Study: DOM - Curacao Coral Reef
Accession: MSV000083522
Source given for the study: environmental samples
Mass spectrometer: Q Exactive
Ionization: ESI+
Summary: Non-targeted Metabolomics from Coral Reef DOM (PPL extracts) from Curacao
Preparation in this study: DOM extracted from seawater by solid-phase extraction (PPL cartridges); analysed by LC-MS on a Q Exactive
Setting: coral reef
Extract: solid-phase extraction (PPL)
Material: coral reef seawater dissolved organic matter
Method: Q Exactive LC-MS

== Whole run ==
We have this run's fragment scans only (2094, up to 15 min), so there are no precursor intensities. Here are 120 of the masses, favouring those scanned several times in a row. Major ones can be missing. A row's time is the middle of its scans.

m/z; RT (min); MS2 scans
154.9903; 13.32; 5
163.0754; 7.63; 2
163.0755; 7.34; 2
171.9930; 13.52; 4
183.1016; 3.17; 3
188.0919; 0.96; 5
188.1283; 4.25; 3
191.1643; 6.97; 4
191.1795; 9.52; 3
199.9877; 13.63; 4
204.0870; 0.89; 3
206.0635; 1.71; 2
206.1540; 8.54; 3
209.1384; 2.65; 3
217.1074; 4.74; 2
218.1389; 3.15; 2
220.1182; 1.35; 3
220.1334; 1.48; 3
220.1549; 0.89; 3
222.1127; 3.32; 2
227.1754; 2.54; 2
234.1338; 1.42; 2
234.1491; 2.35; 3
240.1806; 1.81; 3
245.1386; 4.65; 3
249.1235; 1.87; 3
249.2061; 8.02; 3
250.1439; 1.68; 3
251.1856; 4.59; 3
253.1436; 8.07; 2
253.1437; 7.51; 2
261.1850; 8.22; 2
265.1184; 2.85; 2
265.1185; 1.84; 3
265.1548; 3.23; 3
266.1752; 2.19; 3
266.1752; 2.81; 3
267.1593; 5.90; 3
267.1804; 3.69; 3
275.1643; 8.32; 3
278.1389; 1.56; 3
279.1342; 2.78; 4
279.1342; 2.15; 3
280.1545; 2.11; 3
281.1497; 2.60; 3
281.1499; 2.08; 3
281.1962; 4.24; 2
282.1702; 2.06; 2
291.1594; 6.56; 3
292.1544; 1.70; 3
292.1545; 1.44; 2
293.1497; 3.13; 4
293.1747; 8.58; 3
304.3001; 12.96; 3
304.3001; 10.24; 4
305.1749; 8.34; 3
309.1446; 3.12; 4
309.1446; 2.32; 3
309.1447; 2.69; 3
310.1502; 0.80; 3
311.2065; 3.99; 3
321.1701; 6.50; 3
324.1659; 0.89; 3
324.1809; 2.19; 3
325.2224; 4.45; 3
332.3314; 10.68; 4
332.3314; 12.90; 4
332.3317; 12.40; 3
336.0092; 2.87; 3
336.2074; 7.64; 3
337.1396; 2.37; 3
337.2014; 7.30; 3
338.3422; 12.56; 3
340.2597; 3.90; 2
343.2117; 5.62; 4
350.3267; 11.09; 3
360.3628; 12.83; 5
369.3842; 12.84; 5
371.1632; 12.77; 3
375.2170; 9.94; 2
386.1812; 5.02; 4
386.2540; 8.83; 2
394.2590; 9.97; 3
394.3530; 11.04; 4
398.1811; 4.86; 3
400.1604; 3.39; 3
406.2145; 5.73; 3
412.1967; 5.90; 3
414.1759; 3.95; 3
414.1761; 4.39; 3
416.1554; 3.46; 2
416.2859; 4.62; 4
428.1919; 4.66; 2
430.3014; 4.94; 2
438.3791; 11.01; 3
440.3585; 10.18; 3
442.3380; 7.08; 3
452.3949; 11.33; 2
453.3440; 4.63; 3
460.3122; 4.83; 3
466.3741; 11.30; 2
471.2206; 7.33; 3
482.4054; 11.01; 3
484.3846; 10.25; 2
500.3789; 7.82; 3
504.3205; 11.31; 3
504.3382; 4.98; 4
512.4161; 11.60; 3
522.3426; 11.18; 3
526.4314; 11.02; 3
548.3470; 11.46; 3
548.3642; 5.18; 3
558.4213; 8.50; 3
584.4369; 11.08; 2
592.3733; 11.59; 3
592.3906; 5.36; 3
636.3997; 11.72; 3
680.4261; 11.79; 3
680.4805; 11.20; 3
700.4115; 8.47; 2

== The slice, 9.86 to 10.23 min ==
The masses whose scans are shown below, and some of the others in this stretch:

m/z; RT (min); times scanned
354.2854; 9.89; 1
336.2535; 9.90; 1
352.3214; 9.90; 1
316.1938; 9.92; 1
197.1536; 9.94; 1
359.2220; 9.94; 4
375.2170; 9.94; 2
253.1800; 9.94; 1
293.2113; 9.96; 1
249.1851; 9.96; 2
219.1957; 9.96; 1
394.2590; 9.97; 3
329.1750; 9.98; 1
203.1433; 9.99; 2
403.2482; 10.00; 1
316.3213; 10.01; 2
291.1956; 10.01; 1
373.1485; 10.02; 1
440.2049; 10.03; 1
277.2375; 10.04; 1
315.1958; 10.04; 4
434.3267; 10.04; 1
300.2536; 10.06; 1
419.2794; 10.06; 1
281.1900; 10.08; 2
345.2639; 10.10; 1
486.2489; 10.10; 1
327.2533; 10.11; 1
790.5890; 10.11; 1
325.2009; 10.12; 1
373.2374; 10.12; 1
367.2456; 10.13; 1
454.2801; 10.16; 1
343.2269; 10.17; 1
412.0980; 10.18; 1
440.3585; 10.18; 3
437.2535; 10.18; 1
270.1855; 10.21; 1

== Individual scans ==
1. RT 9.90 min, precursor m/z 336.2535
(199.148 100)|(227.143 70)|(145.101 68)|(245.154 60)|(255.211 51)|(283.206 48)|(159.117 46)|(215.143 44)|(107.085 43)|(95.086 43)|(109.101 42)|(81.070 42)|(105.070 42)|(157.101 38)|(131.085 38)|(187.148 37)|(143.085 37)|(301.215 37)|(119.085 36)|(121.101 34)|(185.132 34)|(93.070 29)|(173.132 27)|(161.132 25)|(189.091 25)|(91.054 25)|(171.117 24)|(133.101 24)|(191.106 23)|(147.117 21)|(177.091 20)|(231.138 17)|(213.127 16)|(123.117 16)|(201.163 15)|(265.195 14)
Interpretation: Composition C20H34NO3+; not identified further.
Peak assignments:
- 81.070 C6H9+
- 91.054 C7H7+
- 93.070 C7H9+
- 95.086 C7H11+
- 105.070 C8H9+
- 107.085 C8H11+
- 109.101 C8H13+
- 119.085 C9H11+
- 121.101 C9H13+
- 123.117 C9H15+
- 131.085 C10H11+
- 133.101 C10H13+
- 143.085 C11H11+
- 145.101 C11H13+
- 147.117 C11H15+
- 157.101 C12H13+
- 159.117 C12H15+
- 161.132 C12H17+
- 171.117 C13H15+
- 173.132 C13H17+
- 177.091 C11H13O2+
- 187.148 C14H19+
- 191.106 C12H15O2+
- 201.163 C15H21+
- 255.211 C19H27+
- 265.195 C20H25+
- 283.206 C20H27O+
- 301.215 C20H29O2+

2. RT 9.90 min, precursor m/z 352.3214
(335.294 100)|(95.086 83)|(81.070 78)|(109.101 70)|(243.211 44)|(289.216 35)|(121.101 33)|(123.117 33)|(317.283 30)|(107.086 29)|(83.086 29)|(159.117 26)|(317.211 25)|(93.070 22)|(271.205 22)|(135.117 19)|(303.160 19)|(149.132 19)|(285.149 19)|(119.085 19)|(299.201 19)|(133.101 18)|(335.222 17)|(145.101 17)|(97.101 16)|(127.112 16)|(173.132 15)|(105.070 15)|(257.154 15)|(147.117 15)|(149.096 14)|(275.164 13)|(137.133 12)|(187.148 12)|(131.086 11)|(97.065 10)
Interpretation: A weak lead: FA 22:3, C22H38O2, [M+NH4]+.
Peak assignments:
- 81.070 C6H9+
- 83.086 C6H11+
- 93.070 C7H9+
- 95.086 C7H11+
- 97.065 C6H9O+
- 97.101 C7H13+
- 105.070 C8H9+
- 107.086 C8H11+
- 109.101 C8H13+
- 119.085 C9H11+
- 121.101 C9H13+
- 123.117 C9H15+
- 127.112 C8H15O+
- 131.086 C10H11+
- 133.101 C10H13+
- 135.117 C10H15+
- 137.133 C10H17+
- 145.101 C11H13+
- 147.117 C11H15+
- 149.096 C10H13O+
- 149.132 C11H17+
- 159.117 C12H15+
- 173.132 C13H17+
- 187.148 C14H19+
- 317.283 C22H37O+
- 335.294 C22H39O2+

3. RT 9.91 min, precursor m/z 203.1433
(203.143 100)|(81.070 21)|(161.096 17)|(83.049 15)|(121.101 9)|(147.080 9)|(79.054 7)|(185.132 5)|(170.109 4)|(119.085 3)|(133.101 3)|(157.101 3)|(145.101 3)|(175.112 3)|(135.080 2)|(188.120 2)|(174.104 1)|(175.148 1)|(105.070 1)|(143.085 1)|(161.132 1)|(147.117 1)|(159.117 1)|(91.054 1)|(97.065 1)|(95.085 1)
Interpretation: Composition C14H19O+; not identified further.
Peak assignments:
- 79.054 C6H7+
- 81.070 C6H9+
- 83.049 C5H7O+
- 105.070 C8H9+
- 119.085 C9H11+
- 121.101 C9H13+
- 133.101 C10H13+
- 135.080 C9H11O+
- 143.085 C11H11+
- 145.101 C11H13+
- 147.080 C10H11O+
- 147.117 C11H15+
- 157.101 C12H13+
- 159.117 C12H15+
- 161.096 C11H13O+
- 161.132 C12H17+
- 170.109 C13H14+•
- 175.112 C12H15O+
- 175.148 C13H19+
- 185.132 C14H17+
- 203.143 C14H19O+ precursor

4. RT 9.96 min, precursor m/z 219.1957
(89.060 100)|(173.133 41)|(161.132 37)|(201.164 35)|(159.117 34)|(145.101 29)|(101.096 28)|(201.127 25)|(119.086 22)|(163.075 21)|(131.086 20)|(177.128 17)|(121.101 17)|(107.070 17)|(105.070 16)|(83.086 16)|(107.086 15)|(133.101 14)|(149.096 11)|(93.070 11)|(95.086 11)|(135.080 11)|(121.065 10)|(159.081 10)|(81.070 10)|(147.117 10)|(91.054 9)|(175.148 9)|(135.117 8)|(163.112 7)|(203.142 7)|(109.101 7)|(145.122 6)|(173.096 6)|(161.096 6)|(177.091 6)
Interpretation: C12H27O3+; most likely C12H26O3 as [M+H]+. No structure assigned.

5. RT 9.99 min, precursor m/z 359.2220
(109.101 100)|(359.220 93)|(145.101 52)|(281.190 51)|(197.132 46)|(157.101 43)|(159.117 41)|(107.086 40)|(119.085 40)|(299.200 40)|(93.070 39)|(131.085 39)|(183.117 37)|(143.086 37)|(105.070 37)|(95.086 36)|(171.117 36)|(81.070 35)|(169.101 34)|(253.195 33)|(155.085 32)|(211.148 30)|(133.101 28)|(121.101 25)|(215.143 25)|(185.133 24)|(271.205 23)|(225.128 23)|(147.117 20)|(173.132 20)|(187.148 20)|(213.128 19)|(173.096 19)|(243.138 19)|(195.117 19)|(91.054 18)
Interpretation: Composition C22H31O4+; not identified further.
Peak assignments:
- 81.070 C6H9+
- 91.054 C7H7+
- 93.070 C7H9+
- 95.086 C7H11+
- 105.070 C8H9+
- 107.086 C8H11+
- 109.101 C8H13+
- 119.085 C9H11+
- 121.101 C9H13+
- 131.085 C10H11+
- 133.101 C10H13+
- 143.086 C11H11+
- 145.101 C11H13+
- 147.117 C11H15+
- 155.085 C12H11+
- 157.101 C12H13+
- 159.117 C12H15+
- 169.101 C13H13+
- 171.117 C13H15+
- 173.096 C12H13O+
- 173.132 C13H17+
- 183.117 C14H15+
- 185.133 C14H17+
- 187.148 C14H19+
- 195.117 C15H15+
- 197.132 C15H17+
- 211.148 C16H19+
- 213.128 C15H17O+
- 215.143 C15H19O+
- 225.128 C16H17O+
- 243.138 C16H19O2+
- 253.195 C19H25+
- 271.205 C19H27O+
- 281.190 C20H25O+
- 299.200 C20H27O2+
- 359.220 C22H31O4+ precursor

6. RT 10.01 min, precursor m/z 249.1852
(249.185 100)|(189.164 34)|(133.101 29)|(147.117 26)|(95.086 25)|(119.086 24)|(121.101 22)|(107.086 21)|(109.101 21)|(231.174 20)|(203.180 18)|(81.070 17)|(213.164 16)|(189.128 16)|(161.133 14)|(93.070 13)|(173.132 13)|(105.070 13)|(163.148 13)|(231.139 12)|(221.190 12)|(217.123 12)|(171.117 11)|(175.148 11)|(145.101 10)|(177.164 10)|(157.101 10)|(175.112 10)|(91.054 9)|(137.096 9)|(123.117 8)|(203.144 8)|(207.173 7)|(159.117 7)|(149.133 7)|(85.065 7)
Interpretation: Composition C16H25O2+; not identified further.
Peak assignments:
- 81.070 C6H9+
- 85.065 C5H9O+
- 91.054 C7H7+
- 93.070 C7H9+
- 95.086 C7H11+
- 105.070 C8H9+
- 107.086 C8H11+
- 109.101 C8H13+
- 119.086 C9H11+
- 121.101 C9H13+
- 123.117 C9H15+
- 133.101 C10H13+
- 137.096 C9H13O+
- 145.101 C11H13+
- 147.117 C11H15+
- 149.133 C11H17+
- 159.117 C12H15+
- 161.133 C12H17+
- 163.148 C12H19+
- 171.117 C13H15+
- 173.132 C13H17+
- 175.112 C12H15O+
- 175.148 C13H19+
- 177.164 C13H21+
- 189.128 C13H17O+
- 189.164 C14H21+
- 203.144 C14H19O+
- 203.180 C15H23+
- 213.164 C16H21+
- 221.190 C15H25O+
- 231.174 C16H23O+
- 249.185 C16H25O2+ precursor

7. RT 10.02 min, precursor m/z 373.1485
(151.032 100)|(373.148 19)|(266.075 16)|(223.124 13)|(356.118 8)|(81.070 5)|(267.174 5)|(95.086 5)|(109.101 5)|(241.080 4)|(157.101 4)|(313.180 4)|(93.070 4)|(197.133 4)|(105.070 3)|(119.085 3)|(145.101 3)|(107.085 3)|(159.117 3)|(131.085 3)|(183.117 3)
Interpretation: C22H21N4S+; most likely C22H20N4S as [M+H]+. No structure assigned.
Peak assignments:
- 81.070 C6H9+
- 95.086 C7H11+
- 109.101 C8H13+
- 151.032 C7H7N2S+
- 223.124 C15H15N2+
- 241.080 C14H13N2S+
- 266.075 C15H12N3S+
- 373.148 C22H21N4S+ precursor

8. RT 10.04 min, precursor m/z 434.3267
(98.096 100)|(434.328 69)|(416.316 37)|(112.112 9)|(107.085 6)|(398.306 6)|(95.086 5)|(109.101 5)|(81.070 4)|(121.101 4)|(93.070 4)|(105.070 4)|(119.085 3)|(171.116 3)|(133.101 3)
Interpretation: Composition C26H44NO4+; not identified further.
Peak assignments:
- 81.070 C6H9+
- 95.086 C7H11+
- 98.096 C6H12N+
- 107.085 C8H11+
- 109.101 C8H13+
- 112.112 C7H14N+
- 398.306 C26H40NO2+
- 416.316 C26H42NO3+
- 434.328 C26H44NO4+ precursor

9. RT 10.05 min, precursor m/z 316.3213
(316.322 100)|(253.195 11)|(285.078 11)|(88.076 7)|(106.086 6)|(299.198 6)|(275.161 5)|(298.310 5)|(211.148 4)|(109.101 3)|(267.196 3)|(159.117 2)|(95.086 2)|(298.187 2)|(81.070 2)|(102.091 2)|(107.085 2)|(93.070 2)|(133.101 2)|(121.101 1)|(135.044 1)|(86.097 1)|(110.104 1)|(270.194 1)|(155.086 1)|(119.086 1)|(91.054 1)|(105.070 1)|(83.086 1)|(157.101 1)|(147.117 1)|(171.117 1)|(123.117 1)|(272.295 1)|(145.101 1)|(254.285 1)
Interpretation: Tentative composition C19H42NO2+.

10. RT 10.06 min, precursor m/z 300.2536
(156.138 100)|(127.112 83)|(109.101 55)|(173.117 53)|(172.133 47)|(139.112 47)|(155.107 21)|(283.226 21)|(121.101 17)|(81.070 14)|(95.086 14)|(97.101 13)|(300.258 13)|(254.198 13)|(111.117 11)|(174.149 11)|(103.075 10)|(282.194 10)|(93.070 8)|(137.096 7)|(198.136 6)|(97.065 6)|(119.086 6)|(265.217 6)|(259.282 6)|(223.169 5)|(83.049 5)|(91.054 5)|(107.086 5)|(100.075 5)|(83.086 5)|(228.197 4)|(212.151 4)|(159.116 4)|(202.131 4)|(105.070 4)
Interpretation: Composition C17H34NO3+; not identified further.
Peak assignments:
- 81.070 C6H9+
- 83.049 C5H7O+
- 83.086 C6H11+
- 91.054 C7H7+
- 93.070 C7H9+
- 95.086 C7H11+
- 97.065 C6H9O+
- 97.101 C7H13+
- 100.075 C5H10NO+
- 103.075 C5H11O2+
- 107.086 C8H11+
- 109.101 C8H13+
- 111.117 C8H15+
- 119.086 C9H11+
- 121.101 C9H13+
- 127.112 C8H15O+
- 137.096 C9H13O+
- 139.112 C9H15O+
- 155.107 C9H15O2+
- 156.138 C9H18NO+
- 172.133 C9H18NO2+
- 173.117 C9H17O3+
- 174.149 C9H20NO2+
- 223.169 C14H23O2+
- 265.217 C17H29O2+
- 283.226 C17H31O3+

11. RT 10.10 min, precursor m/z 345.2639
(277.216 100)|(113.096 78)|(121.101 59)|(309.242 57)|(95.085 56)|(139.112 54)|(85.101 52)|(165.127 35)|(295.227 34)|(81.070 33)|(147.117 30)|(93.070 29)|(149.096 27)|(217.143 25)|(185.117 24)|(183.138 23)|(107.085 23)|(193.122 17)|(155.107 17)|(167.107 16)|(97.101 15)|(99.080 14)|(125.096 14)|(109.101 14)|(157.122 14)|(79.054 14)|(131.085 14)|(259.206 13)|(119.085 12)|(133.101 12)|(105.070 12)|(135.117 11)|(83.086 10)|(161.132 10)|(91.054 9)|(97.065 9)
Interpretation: A weak lead: FA 18:1;O3 methyl ester, C19H36O5, [M+H]+.
Peak assignments:
- 79.054 C6H7+
- 81.070 C6H9+
- 83.086 C6H11+
- 85.101 C6H13+
- 91.054 C7H7+
- 93.070 C7H9+
- 95.085 C7H11+
- 97.065 C6H9O+
- 97.101 C7H13+
- 99.080 C6H11O+
- 105.070 C8H9+
- 107.085 C8H11+
- 109.101 C8H13+
- 113.096 C7H13O+
- 119.085 C9H11+
- 121.101 C9H13+
- 125.096 C8H13O+
- 131.085 C10H11+
- 133.101 C10H13+
- 135.117 C10H15+
- 139.112 C9H15O+
- 147.117 C11H15+
- 149.096 C10H13O+
- 155.107 C9H15O2+
- 157.122 C9H17O2+
- 161.132 C12H17+
- 165.127 C11H17O+
- 167.107 C10H15O2+
- 183.138 C11H19O2+
- 185.117 C10H17O3+
- 217.143 C11H21O4+
- 259.206 C18H27O+
- 277.216 C18H29O2+
- 295.227 C18H31O3+
- 309.242 C19H33O3+

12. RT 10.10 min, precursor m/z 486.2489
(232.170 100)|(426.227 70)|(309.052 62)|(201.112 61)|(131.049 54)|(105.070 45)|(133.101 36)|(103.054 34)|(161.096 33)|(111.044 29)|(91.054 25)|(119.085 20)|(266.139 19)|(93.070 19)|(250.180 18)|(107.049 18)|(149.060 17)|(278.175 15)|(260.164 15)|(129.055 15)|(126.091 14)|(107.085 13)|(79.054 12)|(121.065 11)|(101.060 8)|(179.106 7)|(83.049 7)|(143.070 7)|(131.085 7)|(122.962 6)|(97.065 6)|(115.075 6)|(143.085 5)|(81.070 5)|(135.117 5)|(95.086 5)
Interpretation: Composition C27H36NO7+; not identified further.
Peak assignments:
- 79.054 C6H7+
- 81.070 C6H9+
- 83.049 C5H7O+
- 91.054 C7H7+
- 93.070 C7H9+
- 95.086 C7H11+
- 97.065 C6H9O+
- 101.060 C5H9O2+
- 103.054 C8H7+
- 105.070 C8H9+
- 107.049 C7H7O+
- 107.085 C8H11+
- 111.044 C6H7O2+
- 115.075 C6H11O2+
- 119.085 C9H11+
- 121.065 C8H9O+
- 126.091 C7H12NO+
- 129.055 C6H9O3+
- 131.049 C9H7O+
- 131.085 C10H11+
- 133.101 C10H13+
- 135.117 C10H15+
- 143.070 C7H11O3+
- 143.085 C11H11+
- 149.060 C9H9O2+
- 161.096 C11H13O+
- 179.106 C11H15O2+
- 201.112 C10H17O4+
- 232.170 C15H22NO+
- 250.180 C15H24NO2+
- 260.164 C16H22NO2+
- 266.139 C14H20NO4+
- 278.175 C16H24NO3+
- 426.227 C25H32NO5+

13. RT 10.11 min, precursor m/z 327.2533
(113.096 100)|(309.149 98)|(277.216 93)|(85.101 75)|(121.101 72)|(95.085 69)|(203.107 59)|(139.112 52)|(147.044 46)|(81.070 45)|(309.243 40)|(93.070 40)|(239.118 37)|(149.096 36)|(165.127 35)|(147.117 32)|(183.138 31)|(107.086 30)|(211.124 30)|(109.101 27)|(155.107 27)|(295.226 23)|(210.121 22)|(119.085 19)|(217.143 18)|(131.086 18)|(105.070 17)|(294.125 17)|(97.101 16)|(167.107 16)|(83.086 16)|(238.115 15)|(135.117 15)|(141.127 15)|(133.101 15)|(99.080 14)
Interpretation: C19H35O4+; most likely C19H34O4 as [M+H]+. No structure assigned.
Peak assignments:
- 81.070 C6H9+
- 83.086 C6H11+
- 85.101 C6H13+
- 93.070 C7H9+
- 95.085 C7H11+
- 97.101 C7H13+
- 99.080 C6H11O+
- 105.070 C8H9+
- 107.086 C8H11+
- 109.101 C8H13+
- 113.096 C7H13O+
- 119.085 C9H11+
- 121.101 C9H13+
- 131.086 C10H11+
- 133.101 C10H13+
- 135.117 C10H15+
- 139.112 C9H15O+
- 141.127 C9H17O+
- 147.117 C11H15+
- 149.096 C10H13O+
- 155.107 C9H15O2+
- 165.127 C11H17O+
- 167.107 C10H15O2+
- 183.138 C11H19O2+
- 217.143 C11H21O4+
- 277.216 C18H29O2+
- 295.226 C18H31O3+
- 309.243 C19H33O3+

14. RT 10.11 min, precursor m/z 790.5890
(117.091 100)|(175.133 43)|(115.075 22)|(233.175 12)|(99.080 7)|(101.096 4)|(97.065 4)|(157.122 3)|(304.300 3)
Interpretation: Likely CC(O)COC(C)COC(C)COC(C)COC(C)COC(C)COC(C)COC(C)COC(C)COC(C)COC(C)COC(C)COC(C)CO (C39H80O14, [M+NH4]+).
Candidates for C39H80O14 [M+NH4]+, with the chance of each:
- 0.76 CC(O)COC(C)COC(C)COC(C)COC(C)COC(C)COC(C)COC(C)COC(C)COC(C)COC(C)COC(C)COC(C)CO
- 0.24 none of these
Peak assignments:
- 99.080 C6H11O+
- 101.096 C6H13O+
- 115.075 C6H11O2+
- 117.091 C6H13O2+
- 175.133 C9H19O3+
- 233.175 C12H25O4+

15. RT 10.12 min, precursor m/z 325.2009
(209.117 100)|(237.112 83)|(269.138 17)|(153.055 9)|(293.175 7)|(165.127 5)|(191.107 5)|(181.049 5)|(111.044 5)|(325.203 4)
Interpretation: C18H29O5+; most likely C18H28O5 as [M+H]+. No structure assigned.
Peak assignments:
- 111.044 C6H7O2+
- 153.055 C8H9O3+
- 165.127 C11H17O+
- 181.049 C9H9O4+
- 191.107 C12H15O2+
- 209.117 C12H17O3+
- 237.112 C13H17O4+
- 269.138 C14H21O5+
- 293.175 C17H25O4+
- 325.203 C18H29O5+ precursor

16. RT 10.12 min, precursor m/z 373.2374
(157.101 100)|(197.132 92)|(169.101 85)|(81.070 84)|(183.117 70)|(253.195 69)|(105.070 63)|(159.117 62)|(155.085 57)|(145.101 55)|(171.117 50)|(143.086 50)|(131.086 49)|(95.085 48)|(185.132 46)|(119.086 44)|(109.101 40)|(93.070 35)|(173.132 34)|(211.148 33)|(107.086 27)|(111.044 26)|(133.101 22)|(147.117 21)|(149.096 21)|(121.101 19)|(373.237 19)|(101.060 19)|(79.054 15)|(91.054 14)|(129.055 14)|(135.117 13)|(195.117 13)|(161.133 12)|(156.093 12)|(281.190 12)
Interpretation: Composition C23H33O4+; not identified further.
Peak assignments:
- 79.054 C6H7+
- 81.070 C6H9+
- 91.054 C7H7+
- 93.070 C7H9+
- 95.085 C7H11+
- 101.060 C5H9O2+
- 105.070 C8H9+
- 107.086 C8H11+
- 109.101 C8H13+
- 111.044 C6H7O2+
- 119.086 C9H11+
- 121.101 C9H13+
- 129.055 C6H9O3+
- 131.086 C10H11+
- 133.101 C10H13+
- 135.117 C10H15+
- 143.086 C11H11+
- 145.101 C11H13+
- 147.117 C11H15+
- 149.096 C10H13O+
- 155.085 C12H11+
- 156.093 C12H12+•
- 157.101 C12H13+
- 159.117 C12H15+
- 161.133 C12H17+
- 169.101 C13H13+
- 171.117 C13H15+
- 173.132 C13H17+
- 183.117 C14H15+
- 185.132 C14H17+
- 195.117 C15H15+
- 197.132 C15H17+
- 211.148 C16H19+
- 253.195 C19H25+
- 281.190 C20H25O+
- 373.237 C23H33O4+ precursor

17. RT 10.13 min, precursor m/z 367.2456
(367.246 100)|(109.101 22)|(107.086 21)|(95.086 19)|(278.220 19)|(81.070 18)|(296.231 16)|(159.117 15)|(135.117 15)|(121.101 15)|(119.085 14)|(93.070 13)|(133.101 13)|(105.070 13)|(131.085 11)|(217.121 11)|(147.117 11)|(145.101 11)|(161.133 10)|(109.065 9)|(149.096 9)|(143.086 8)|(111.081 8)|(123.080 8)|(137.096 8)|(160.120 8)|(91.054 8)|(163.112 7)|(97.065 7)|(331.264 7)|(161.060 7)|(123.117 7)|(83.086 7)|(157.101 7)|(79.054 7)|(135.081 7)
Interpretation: Elutes with scan 11, and together they fit one molecule, C19H36O5, as [M+H]+ there and [M+Na]+ here. So this ion is probably C19H36NaO5+.
Peak assignments:
- 79.054 C6H7+
- 81.070 C6H9+
- 83.086 C6H11+
- 91.054 C7H7+
- 93.070 C7H9+
- 95.086 C7H11+
- 97.065 C6H9O+
- 105.070 C8H9+
- 107.086 C8H11+
- 109.065 C7H9O+
- 109.101 C8H13+
- 111.081 C7H11O+
- 119.085 C9H11+
- 121.101 C9H13+
- 123.080 C8H11O+
- 123.117 C9H15+
- 131.085 C10H11+
- 133.101 C10H13+
- 135.081 C9H11O+
- 135.117 C10H15+
- 137.096 C9H13O+
- 143.086 C11H11+
- 145.101 C11H13+
- 147.117 C11H15+
- 149.096 C10H13O+
- 157.101 C12H13+
- 159.117 C12H15+
- 161.133 C12H17+
- 163.112 C11H15O+
- 367.246 C19H36NaO5+ precursor

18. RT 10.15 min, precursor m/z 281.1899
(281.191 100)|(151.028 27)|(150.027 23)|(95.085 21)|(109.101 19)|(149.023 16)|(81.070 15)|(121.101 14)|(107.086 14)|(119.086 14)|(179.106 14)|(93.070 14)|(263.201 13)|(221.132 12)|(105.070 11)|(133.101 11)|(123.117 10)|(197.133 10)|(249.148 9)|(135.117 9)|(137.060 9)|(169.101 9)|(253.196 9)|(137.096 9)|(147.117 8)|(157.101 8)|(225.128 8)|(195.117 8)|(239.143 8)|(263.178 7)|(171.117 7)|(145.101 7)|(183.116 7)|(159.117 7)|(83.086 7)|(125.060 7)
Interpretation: Tentative composition C20H25O+. This ion alone may not settle the call.
Peak assignments:
- 81.070 C6H9+
- 83.086 C6H11+
- 93.070 C7H9+
- 95.085 C7H11+
- 105.070 C8H9+
- 107.086 C8H11+
- 109.101 C8H13+
- 119.086 C9H11+
- 121.101 C9H13+
- 123.117 C9H15+
- 133.101 C10H13+
- 135.117 C10H15+
- 137.096 C9H13O+
- 145.101 C11H13+
- 147.117 C11H15+
- 157.101 C12H13+
- 159.117 C12H15+
- 169.101 C13H13+
- 171.117 C13H15+
- 183.116 C14H15+
- 195.117 C15H15+
- 197.133 C15H17+
- 221.132 C17H17+
- 225.128 C16H17O+
- 239.143 C17H19O+
- 253.196 C19H25+
- 281.191 C20H25O+ precursor

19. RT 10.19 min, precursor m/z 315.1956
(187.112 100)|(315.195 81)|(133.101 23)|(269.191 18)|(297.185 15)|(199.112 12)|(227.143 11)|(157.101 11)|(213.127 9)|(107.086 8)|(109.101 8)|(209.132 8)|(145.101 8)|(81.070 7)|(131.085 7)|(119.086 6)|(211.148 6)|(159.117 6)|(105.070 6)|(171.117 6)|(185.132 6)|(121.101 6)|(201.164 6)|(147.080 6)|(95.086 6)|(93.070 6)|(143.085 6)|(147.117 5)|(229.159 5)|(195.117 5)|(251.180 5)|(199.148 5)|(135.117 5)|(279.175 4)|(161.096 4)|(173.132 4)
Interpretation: Composition C20H27O3+; not identified further.
Candidates, with the chance of each:
- 0.07 CC(C)c1ccc2c(c1)C(=O)CC1C(C)(C(=O)O)CCCC21C as [M+H]+
- 0.06 CC(C)(O)c1ccc2c(c1)C(O)CC1C(C)(C(=O)O)CCCC21C as [M+H-H2O]+
- 0.06 CC(C)c1ccc2c(c1)C(OO)CC1C(C)(C(=O)O)CCCC21C as [M+H-H2O]+
- 0.04 12-Oxograndiflorenic acid, C=C1CC23CCC4C(C)(C(=O)O)CCCC4(C)C2=CC(=O)C1C3 as [M+H]+
- 0.77 none of these
Peak assignments:
- 81.070 C6H9+
- 93.070 C7H9+
- 95.086 C7H11+
- 105.070 C8H9+
- 107.086 C8H11+
- 109.101 C8H13+
- 119.086 C9H11+
- 121.101 C9H13+
- 131.085 C10H11+
- 133.101 C10H13+
- 135.117 C10H15+
- 143.085 C11H11+
- 145.101 C11H13+
- 147.080 C10H11O+
- 147.117 C11H15+
- 157.101 C12H13+
- 159.117 C12H15+
- 161.096 C11H13O+
- 171.117 C13H15+
- 173.132 C13H17+
- 185.132 C14H17+
- 187.112 C13H15O+
- 195.117 C15H15+
- 199.112 C14H15O+
- 199.148 C15H19+
- 201.164 C15H21+
- 209.132 C16H17+
- 211.148 C16H19+
- 213.127 C15H17O+
- 227.143 C16H19O+
- 229.159 C16H21O+
- 251.180 C19H23+
- 269.191 C19H25O+
- 279.175 C20H23O+
- 297.185 C20H25O2+
- 315.195 C20H27O3+ precursor

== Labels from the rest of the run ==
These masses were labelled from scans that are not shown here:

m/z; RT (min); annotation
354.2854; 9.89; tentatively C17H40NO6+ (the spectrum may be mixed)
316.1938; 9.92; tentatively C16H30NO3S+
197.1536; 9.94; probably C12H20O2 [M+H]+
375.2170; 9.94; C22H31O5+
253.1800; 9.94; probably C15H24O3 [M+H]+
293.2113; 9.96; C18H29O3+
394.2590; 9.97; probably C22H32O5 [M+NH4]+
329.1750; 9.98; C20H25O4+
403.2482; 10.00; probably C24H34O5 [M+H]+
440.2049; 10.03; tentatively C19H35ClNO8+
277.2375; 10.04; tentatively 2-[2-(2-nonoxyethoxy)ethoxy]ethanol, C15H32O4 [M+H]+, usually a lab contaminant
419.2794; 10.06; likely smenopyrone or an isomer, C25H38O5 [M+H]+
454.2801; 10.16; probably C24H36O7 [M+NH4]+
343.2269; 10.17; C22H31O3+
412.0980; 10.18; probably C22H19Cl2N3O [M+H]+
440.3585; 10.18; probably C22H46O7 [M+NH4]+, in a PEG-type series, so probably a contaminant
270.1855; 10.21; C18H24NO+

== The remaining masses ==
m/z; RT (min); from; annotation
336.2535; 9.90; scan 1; C20H34NO3+
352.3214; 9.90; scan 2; tentatively FA 22:3, C22H38O2 [M+NH4]+
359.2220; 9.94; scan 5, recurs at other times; C22H31O4+ (perhaps background, or a peak's tail)
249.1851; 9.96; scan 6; C16H25O2+
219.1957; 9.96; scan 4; probably C12H26O3 [M+H]+
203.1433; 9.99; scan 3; C14H19O+
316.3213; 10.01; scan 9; tentatively C19H42NO2+
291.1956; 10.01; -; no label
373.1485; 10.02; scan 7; probably C22H20N4S [M+H]+
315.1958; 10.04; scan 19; C20H27O3+
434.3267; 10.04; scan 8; C26H44NO4+
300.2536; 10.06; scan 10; C17H34NO3+
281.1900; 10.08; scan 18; tentatively C20H25O+
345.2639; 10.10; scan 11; tentatively FA 18:1;O3 methyl ester, C19H36O5 [M+H]+
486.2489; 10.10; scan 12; C27H36NO7+
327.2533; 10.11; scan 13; probably C19H34O4 [M+H]+
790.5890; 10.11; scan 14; likely CC(O)COC(C)COC(C)COC(C)COC(C)COC(C)COC(C)COC(C)COC(C)COC(C)COC(C)COC(C)COC(C)CO, C39H80O14 [M+NH4]+, usually a lab contaminant
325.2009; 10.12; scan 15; probably C18H28O5 [M+H]+
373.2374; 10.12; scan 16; C23H33O4+
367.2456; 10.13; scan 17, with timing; probably [M+Na]+ of the molecule that gives 345.2639 (tentatively FA 18:1;O3 methyl ester)
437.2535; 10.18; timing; probably [M+H]+ of the molecule that gives 454.2801 (C24H36O7)

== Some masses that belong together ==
- At 10.10 min, 2 masses probably come from one molecule, tentatively FA 18:1;O3 methyl ester (C19H36O5): 345.2639 [M+H]+ and 367.2456 [M+Na]+.
- At 10.16 min, 2 masses probably come from one molecule, C24H36O7: 454.2801 [M+NH4]+ and 437.2535 [M+H]+.